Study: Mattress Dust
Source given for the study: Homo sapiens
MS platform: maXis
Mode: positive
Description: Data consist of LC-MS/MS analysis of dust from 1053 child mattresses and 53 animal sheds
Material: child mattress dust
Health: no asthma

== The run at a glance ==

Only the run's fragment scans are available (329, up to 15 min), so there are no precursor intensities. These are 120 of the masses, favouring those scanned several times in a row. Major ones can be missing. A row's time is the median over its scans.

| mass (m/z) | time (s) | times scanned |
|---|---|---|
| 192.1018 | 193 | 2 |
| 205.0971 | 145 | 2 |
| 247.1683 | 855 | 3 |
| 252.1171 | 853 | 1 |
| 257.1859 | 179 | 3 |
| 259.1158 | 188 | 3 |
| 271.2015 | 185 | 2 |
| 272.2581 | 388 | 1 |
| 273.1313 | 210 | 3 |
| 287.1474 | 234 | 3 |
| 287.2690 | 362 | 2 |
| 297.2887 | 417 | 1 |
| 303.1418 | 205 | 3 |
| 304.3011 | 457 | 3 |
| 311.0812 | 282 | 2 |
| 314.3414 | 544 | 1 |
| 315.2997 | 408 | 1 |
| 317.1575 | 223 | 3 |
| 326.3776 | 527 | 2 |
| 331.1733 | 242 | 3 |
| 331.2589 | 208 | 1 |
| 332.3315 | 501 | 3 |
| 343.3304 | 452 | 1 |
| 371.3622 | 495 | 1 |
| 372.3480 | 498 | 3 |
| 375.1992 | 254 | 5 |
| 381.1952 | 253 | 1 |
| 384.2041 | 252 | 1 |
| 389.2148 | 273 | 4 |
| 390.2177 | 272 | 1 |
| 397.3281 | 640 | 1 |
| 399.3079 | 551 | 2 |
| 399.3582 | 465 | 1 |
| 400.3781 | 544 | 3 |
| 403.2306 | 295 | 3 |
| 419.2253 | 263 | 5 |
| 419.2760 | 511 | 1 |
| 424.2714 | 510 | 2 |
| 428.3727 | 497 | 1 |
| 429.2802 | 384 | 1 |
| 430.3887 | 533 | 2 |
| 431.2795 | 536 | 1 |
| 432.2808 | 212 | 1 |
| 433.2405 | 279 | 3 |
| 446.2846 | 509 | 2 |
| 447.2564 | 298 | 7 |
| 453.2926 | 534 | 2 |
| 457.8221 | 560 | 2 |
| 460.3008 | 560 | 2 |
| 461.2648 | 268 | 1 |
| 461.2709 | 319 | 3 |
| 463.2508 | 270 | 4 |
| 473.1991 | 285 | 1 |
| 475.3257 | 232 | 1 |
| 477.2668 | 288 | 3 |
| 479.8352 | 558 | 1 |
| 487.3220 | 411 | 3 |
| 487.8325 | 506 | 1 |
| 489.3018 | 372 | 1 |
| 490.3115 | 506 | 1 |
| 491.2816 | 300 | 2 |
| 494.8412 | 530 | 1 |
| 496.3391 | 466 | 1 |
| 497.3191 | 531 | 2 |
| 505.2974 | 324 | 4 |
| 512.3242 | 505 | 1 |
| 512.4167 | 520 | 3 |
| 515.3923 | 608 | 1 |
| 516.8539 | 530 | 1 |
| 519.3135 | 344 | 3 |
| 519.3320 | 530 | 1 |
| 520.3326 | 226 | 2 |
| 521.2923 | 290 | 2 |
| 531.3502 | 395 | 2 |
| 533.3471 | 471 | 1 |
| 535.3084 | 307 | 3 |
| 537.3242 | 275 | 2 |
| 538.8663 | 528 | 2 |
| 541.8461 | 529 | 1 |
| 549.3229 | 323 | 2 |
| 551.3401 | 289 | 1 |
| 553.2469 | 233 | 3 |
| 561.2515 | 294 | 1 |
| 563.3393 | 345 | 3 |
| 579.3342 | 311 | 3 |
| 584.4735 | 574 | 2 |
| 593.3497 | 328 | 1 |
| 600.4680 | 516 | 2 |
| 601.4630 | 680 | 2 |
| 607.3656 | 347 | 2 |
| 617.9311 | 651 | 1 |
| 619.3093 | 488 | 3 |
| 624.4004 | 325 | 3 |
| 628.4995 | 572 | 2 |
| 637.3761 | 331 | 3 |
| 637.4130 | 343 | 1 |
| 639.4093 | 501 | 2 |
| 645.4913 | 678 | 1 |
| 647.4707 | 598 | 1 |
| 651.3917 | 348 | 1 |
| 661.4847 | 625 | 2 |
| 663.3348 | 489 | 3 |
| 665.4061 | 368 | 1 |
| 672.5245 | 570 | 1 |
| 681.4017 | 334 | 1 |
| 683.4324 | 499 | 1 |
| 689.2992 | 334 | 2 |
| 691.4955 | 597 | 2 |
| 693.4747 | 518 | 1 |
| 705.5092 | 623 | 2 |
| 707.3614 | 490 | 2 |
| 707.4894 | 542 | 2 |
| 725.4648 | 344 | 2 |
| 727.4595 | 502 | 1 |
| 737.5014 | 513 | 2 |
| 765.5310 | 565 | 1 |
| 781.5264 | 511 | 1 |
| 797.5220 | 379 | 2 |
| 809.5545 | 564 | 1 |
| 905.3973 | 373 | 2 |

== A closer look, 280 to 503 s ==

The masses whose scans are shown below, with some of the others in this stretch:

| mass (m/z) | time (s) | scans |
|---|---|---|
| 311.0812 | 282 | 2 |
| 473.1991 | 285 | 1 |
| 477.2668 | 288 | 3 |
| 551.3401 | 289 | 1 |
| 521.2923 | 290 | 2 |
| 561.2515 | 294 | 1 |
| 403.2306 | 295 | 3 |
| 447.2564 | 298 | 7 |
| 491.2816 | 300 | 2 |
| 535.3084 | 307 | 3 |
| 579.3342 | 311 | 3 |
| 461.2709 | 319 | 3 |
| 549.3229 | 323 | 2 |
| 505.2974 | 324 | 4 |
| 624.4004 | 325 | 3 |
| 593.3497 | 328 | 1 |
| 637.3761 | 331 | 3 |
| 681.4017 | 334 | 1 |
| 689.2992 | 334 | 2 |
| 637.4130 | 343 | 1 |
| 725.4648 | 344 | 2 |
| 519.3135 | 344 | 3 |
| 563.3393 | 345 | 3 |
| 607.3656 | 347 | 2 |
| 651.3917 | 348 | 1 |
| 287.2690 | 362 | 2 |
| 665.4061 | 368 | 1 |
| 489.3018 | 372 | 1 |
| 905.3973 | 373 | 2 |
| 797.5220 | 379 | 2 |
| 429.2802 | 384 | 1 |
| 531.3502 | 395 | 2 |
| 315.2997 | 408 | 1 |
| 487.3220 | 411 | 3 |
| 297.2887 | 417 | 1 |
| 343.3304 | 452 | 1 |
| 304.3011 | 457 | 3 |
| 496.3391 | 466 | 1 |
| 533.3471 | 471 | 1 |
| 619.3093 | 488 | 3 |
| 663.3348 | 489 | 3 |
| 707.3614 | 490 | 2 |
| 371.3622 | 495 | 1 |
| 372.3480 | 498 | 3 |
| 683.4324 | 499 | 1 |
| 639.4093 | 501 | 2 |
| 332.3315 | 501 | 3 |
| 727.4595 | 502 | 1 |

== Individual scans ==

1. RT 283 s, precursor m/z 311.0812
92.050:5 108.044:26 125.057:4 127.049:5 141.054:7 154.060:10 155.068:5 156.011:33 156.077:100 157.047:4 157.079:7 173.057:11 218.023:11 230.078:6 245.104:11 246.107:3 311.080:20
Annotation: [M+H]+ of C12H14N4O4S, probably Sulfadimethoxine, COc1cc(NS(=O)(=O)c2ccc(N)cc2)nc(OC)n1. (p = 0.78).
Ranked candidates for C12H14N4O4S [M+H]+:
Sulfadimethoxine, COc1cc(NS(=O)(=O)c2ccc(N)cc2)nc(OC)n1: 78%
sulphamoprine, COc1cc(OC)nc(NS(=O)(=O)c2ccc(N)cc2)n1: 9%
Sulfadoxine, COc1ncnc(NS(=O)(=O)c2ccc(N)cc2)c1OC: 5%
not listed: 8%
Annotated peaks:
92.050 C6H6N+ (*c1ccc(N)cc1)
108.044 C6H6NO+
125.057 C2H9N2O4+ (C10H6N2S lost)
127.049 C5H7N2O2+ (C7H8N2O2S lost)
141.054 C7H9O3+ (C5H6N4OS lost)
154.060 C6H8N3O2+ (*Nc1cc(OC)nc(OC)n1)
156.011 C6H6NO2S+ (*S(=O)(=O)c1ccc(N)cc1)
156.077 C6H10N3O2+ (*Nc1cc(OC)nc(OC)n1)
173.057 C6H9N2O4+ (C6H6N2S lost)
218.023 C6H8N3O4S+ (*S(=O)(=O)Nc1cc(OC)nc(OC)n1)
245.104 C12H13N4O2+ (H2O2S lost)
311.080 C12H15N4O4S+ precursor

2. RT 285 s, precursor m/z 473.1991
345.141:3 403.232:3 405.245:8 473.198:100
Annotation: The ion is C20H34NaO11+. This ion alone may not settle the call.

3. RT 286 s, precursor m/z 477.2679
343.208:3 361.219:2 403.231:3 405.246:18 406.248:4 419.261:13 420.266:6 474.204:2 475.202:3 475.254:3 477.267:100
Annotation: Tentative formulas, best first: C27H41O5S+ 0.17. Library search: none.

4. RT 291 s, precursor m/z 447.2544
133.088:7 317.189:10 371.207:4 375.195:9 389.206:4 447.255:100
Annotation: Tentative composition C20H40NaO9+. This scan alone may not settle the call.

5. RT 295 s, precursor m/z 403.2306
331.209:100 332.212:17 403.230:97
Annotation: Ion C18H36NaO8+, likely [M+Na]+ of C18H36O8; structure open. (p = 0.85)

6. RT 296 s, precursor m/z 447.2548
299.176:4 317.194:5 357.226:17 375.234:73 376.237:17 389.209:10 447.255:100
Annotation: Ion C20H40NaO9+, likely [M+Na]+ of C20H40O9; structure open. This scan alone may not settle the call. (p = 0.86).
Ranked candidates for C20H40O9 [M+Na]+:
CC(O)COC(C)COC(C)COC(C)COC(C)COC(C)COCC(=O)O (in silico): 11%
CC(CO)OCC(C)OCC(C)OCC(C)OCC(C)OCC(C)OCC(=O)O (in silico): 4%
not listed: 85%

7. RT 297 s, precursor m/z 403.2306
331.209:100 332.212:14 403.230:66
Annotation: Ion C18H36NaO8+, likely [M+Na]+ of C18H36O8; structure open. (p = 0.85)

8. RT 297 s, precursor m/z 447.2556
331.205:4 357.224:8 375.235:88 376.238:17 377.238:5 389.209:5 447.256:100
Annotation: Ion C20H40NaO9+, likely [M+Na]+ of C20H40O9; structure open. This scan alone may not settle the call. (p = 0.89).
Ranked candidates for C20H40O9 [M+Na]+:
CC(O)COC(C)COC(C)COC(C)COC(C)COC(C)COCC(=O)O (in silico): 11%
CC(CO)OCC(C)OCC(C)OCC(C)OCC(C)OCC(C)OCC(=O)O (in silico): 4%
not listed: 85%

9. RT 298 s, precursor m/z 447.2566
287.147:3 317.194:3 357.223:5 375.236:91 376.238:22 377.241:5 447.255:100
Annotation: Ion C20H40NaO9+, likely [M+Na]+ of C20H40O9; structure open. This scan alone may not settle the call. (p = 0.91).
Ranked candidates for C20H40O9 [M+Na]+:
CC(O)COC(C)COC(C)COC(C)COC(C)COC(C)COCC(=O)O (in silico): 12%
CC(CO)OCC(C)OCC(C)OCC(C)OCC(C)OCC(C)OCC(=O)O (in silico): 4%
not listed: 84%

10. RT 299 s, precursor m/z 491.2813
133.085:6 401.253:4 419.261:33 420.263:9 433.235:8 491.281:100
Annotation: Tentative formulas, best first: C28H43O5S+ 0.11. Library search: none.

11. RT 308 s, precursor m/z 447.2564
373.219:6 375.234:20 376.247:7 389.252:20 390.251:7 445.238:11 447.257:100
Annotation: Ion C20H40NaO9+, likely [M+Na]+ of C20H40O9; structure open. (p = 0.90) Likely class: Carboxylic acids and derivatives. This scan alone may not settle the call.

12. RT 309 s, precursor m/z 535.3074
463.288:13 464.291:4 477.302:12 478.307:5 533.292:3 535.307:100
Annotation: Tentative formulas, best first: C33H43O6+ 0.11. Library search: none.

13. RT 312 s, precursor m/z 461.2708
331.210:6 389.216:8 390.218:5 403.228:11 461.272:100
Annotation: Ion C21H42NaO9+, likely [M+Na]+ of C21H42O9; structure open. This scan alone may not settle the call. (p = 0.73).
Ranked candidates for C21H42O9 [M+Na]+:
CC(O)COC(C)COC(C)COC(C)COC(C)COC(C)COCCC(=O)O: 17%
CC(O)COC(C)COC(C)COC(C)COC(C)COC(C)COC(C)C(=O)O (in silico): 8%
not listed: 75%
Annotated peaks:
403.228 C18H36NaO8+ (C3H6O lost)
461.272 C21H42NaO9+ precursor

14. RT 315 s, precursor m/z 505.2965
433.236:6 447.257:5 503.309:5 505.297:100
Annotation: Ion C23H46NaO10+, likely [M+Na]+ of C23H46O10; structure open. This ion alone may not settle the call. (p = 0.90).
Annotated peaks:
433.236 C19H38NaO9+ (C4H8O lost)
505.297 C23H46NaO10+ precursor

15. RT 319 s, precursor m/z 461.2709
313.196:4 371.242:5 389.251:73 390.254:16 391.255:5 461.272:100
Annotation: Ion C21H42NaO9+, likely [M+Na]+ of C21H42O9; structure open. (p = 0.78).
Ranked candidates for C21H42O9 [M+Na]+:
CC(O)COC(C)COC(C)COC(C)COC(C)COC(C)COCCC(=O)O: 24%
CC(O)COC(C)COC(C)COC(C)COC(C)COC(C)COC(C)C(=O)O (in silico): 11%
not listed: 65%
Annotated peaks:
313.196 C15H30NaO5+ (C6H12O4 lost)
461.272 C21H42NaO9+ precursor

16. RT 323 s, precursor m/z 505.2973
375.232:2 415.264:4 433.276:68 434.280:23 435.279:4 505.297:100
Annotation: Ion C23H46NaO10+, likely [M+Na]+ of C23H46O10; structure open. This ion alone may not settle the call. (p = 0.78)

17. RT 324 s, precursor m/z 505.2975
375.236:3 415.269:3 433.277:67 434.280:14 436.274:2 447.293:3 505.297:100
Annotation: Tentative composition C23H46NaO10+. This ion alone may not settle the call. (p = 0.73)

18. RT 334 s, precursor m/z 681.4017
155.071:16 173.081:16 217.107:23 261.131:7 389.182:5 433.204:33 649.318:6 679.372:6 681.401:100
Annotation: Tentative formulas, best first: C40H57O9+ 0.19; C33H61O14+ 0.13. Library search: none.

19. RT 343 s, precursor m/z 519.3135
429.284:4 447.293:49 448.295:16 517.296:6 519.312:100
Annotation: Ion C24H48NaO10+, likely [M+Na]+ of C24H48O10; structure open. (p = 0.78). Likely class: Carboxylic acids and derivatives. This scan alone may not settle the call.
Ranked candidates for C24H48O10 [M+Na]+:
CC(O)COC(C)COC(C)COC(C)COC(C)COC(C)COC(C)COCCC(=O)O: 16%
CC(O)COC(C)COC(C)COC(C)COC(C)COC(C)COC(C)COC(C)C(=O)O (in silico): 3%
not listed: 81%

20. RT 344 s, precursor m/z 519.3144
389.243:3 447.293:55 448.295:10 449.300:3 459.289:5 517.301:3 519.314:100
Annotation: Ion C24H48NaO10+, likely [M+Na]+ of C24H48O10; structure open. This scan alone may not settle the call. (p = 0.74).
Ranked candidates for C24H48O10 [M+Na]+:
CC(O)COC(C)COC(C)COC(C)COC(C)COC(C)COC(C)COCCC(=O)O: 16%
CC(O)COC(C)COC(C)COC(C)COC(C)COC(C)COC(C)COC(C)C(=O)O (in silico): 3%
not listed: 81%
Annotated peaks:
459.289 C22H44NaO8+ (C2H4O2 lost)
519.314 C24H48NaO10+ precursor

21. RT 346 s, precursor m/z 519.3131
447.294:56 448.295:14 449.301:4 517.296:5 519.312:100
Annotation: Ion C24H48NaO10+, likely [M+Na]+ of C24H48O10; structure open. This scan alone may not settle the call. (p = 0.77).
Ranked candidates for C24H48O10 [M+Na]+:
CC(O)COC(C)COC(C)COC(C)COC(C)COC(C)COC(C)COCCC(=O)O: 16%
CC(O)COC(C)COC(C)COC(C)COC(C)COC(C)COC(C)COC(C)C(=O)O (in silico): 3%
not listed: 81%

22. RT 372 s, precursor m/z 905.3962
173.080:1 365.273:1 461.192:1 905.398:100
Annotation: Tentative composition C49H54N8NaO8+. (p = 0.51)

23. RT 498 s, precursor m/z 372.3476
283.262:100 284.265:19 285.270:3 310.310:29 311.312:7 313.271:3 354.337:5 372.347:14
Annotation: Ion C22H46NO3+, likely [M+H]+ of C22H45NO3; structure open. (p = 0.82).
Ranked candidates for C22H46NO3 [M]+:
2-hexadecanoyloxyethyl-(2-hydroxyethyl)-dimethylazanium, CCCCCCCCCCCCCCCC(=O)OCC[N+](C)(C)CCO: 11%
not listed: 89%
Annotated peaks:
283.262 C18H35O2+ (C4H11NO lost)
310.310 C20H40NO+ (C2H6O2 lost)
354.337 C22H44NO2+ (H2O lost)
372.347 C22H46NO3+ precursor

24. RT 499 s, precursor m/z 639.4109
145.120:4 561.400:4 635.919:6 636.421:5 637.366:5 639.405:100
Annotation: Tentative composition C33H60NaO10+. This scan alone may not settle the call.

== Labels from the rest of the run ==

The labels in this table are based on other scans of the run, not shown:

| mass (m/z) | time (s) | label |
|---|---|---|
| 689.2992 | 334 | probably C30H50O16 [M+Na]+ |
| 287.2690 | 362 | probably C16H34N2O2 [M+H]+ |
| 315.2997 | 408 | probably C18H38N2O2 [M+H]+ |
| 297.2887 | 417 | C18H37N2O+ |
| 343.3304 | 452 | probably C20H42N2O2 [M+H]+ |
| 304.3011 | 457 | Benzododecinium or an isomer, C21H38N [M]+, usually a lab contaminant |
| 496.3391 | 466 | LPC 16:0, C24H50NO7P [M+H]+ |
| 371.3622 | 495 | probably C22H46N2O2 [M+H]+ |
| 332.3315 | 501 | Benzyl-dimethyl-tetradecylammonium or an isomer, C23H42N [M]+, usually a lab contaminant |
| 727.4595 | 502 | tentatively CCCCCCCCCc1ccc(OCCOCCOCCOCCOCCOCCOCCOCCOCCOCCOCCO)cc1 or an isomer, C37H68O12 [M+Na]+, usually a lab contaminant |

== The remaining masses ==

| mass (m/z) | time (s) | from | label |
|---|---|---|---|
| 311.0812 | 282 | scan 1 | likely Sulfadimethoxine, C12H14N4O4S [M+H]+, often an added standard |
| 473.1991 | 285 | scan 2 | probably C20H34NaO11+ |
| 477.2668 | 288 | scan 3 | no label |
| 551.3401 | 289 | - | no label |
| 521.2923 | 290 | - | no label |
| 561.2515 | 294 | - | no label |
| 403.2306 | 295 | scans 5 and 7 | probably C18H36O8 [M+Na]+, in a PEG-type series, so probably a contaminant |
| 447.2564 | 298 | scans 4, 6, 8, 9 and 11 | probably C20H40O9 [M+Na]+, in a PEG-type series, so probably a contaminant |
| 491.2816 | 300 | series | likely an ethoxylated polymer, in a series with steps of C2H4O |
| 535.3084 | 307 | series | likely an ethoxylated polymer, in a series with steps of C2H4O |
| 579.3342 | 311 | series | likely an ethoxylated polymer, in a series with steps of C2H4O |
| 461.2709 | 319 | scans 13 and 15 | probably C21H42O9 [M+Na]+, in a PEG-type series, so probably a contaminant |
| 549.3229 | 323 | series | likely an ethoxylated polymer, in a series with steps of C2H4O |
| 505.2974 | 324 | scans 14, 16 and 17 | probably C23H46O10 [M+Na]+, in a PEG-type series, so probably a contaminant |
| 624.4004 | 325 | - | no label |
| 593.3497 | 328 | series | likely an ethoxylated polymer, in a series with steps of C2H4O |
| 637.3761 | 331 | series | likely an ethoxylated polymer, in a series with steps of C2H4O |
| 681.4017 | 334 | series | likely an ethoxylated polymer, in a series with steps of C2H4O |
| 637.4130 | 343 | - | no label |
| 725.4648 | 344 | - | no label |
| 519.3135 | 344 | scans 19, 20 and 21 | probably C24H48O10 [M+Na]+ |
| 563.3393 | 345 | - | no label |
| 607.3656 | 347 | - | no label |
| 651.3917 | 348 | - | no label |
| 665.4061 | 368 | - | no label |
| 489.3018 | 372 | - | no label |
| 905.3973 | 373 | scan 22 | tentatively C49H54N8NaO8+ |
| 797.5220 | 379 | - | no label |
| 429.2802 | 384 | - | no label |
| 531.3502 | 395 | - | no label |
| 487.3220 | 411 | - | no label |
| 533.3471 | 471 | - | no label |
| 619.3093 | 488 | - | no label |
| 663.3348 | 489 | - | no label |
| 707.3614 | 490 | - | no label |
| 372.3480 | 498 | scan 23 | probably C22H45NO3 [M+H]+ |
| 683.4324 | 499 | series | likely an ethoxylated polymer, in a series with steps of C2H4O |
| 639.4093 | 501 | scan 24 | tentatively C33H60NaO10+, in a PEG-type series, so probably a contaminant |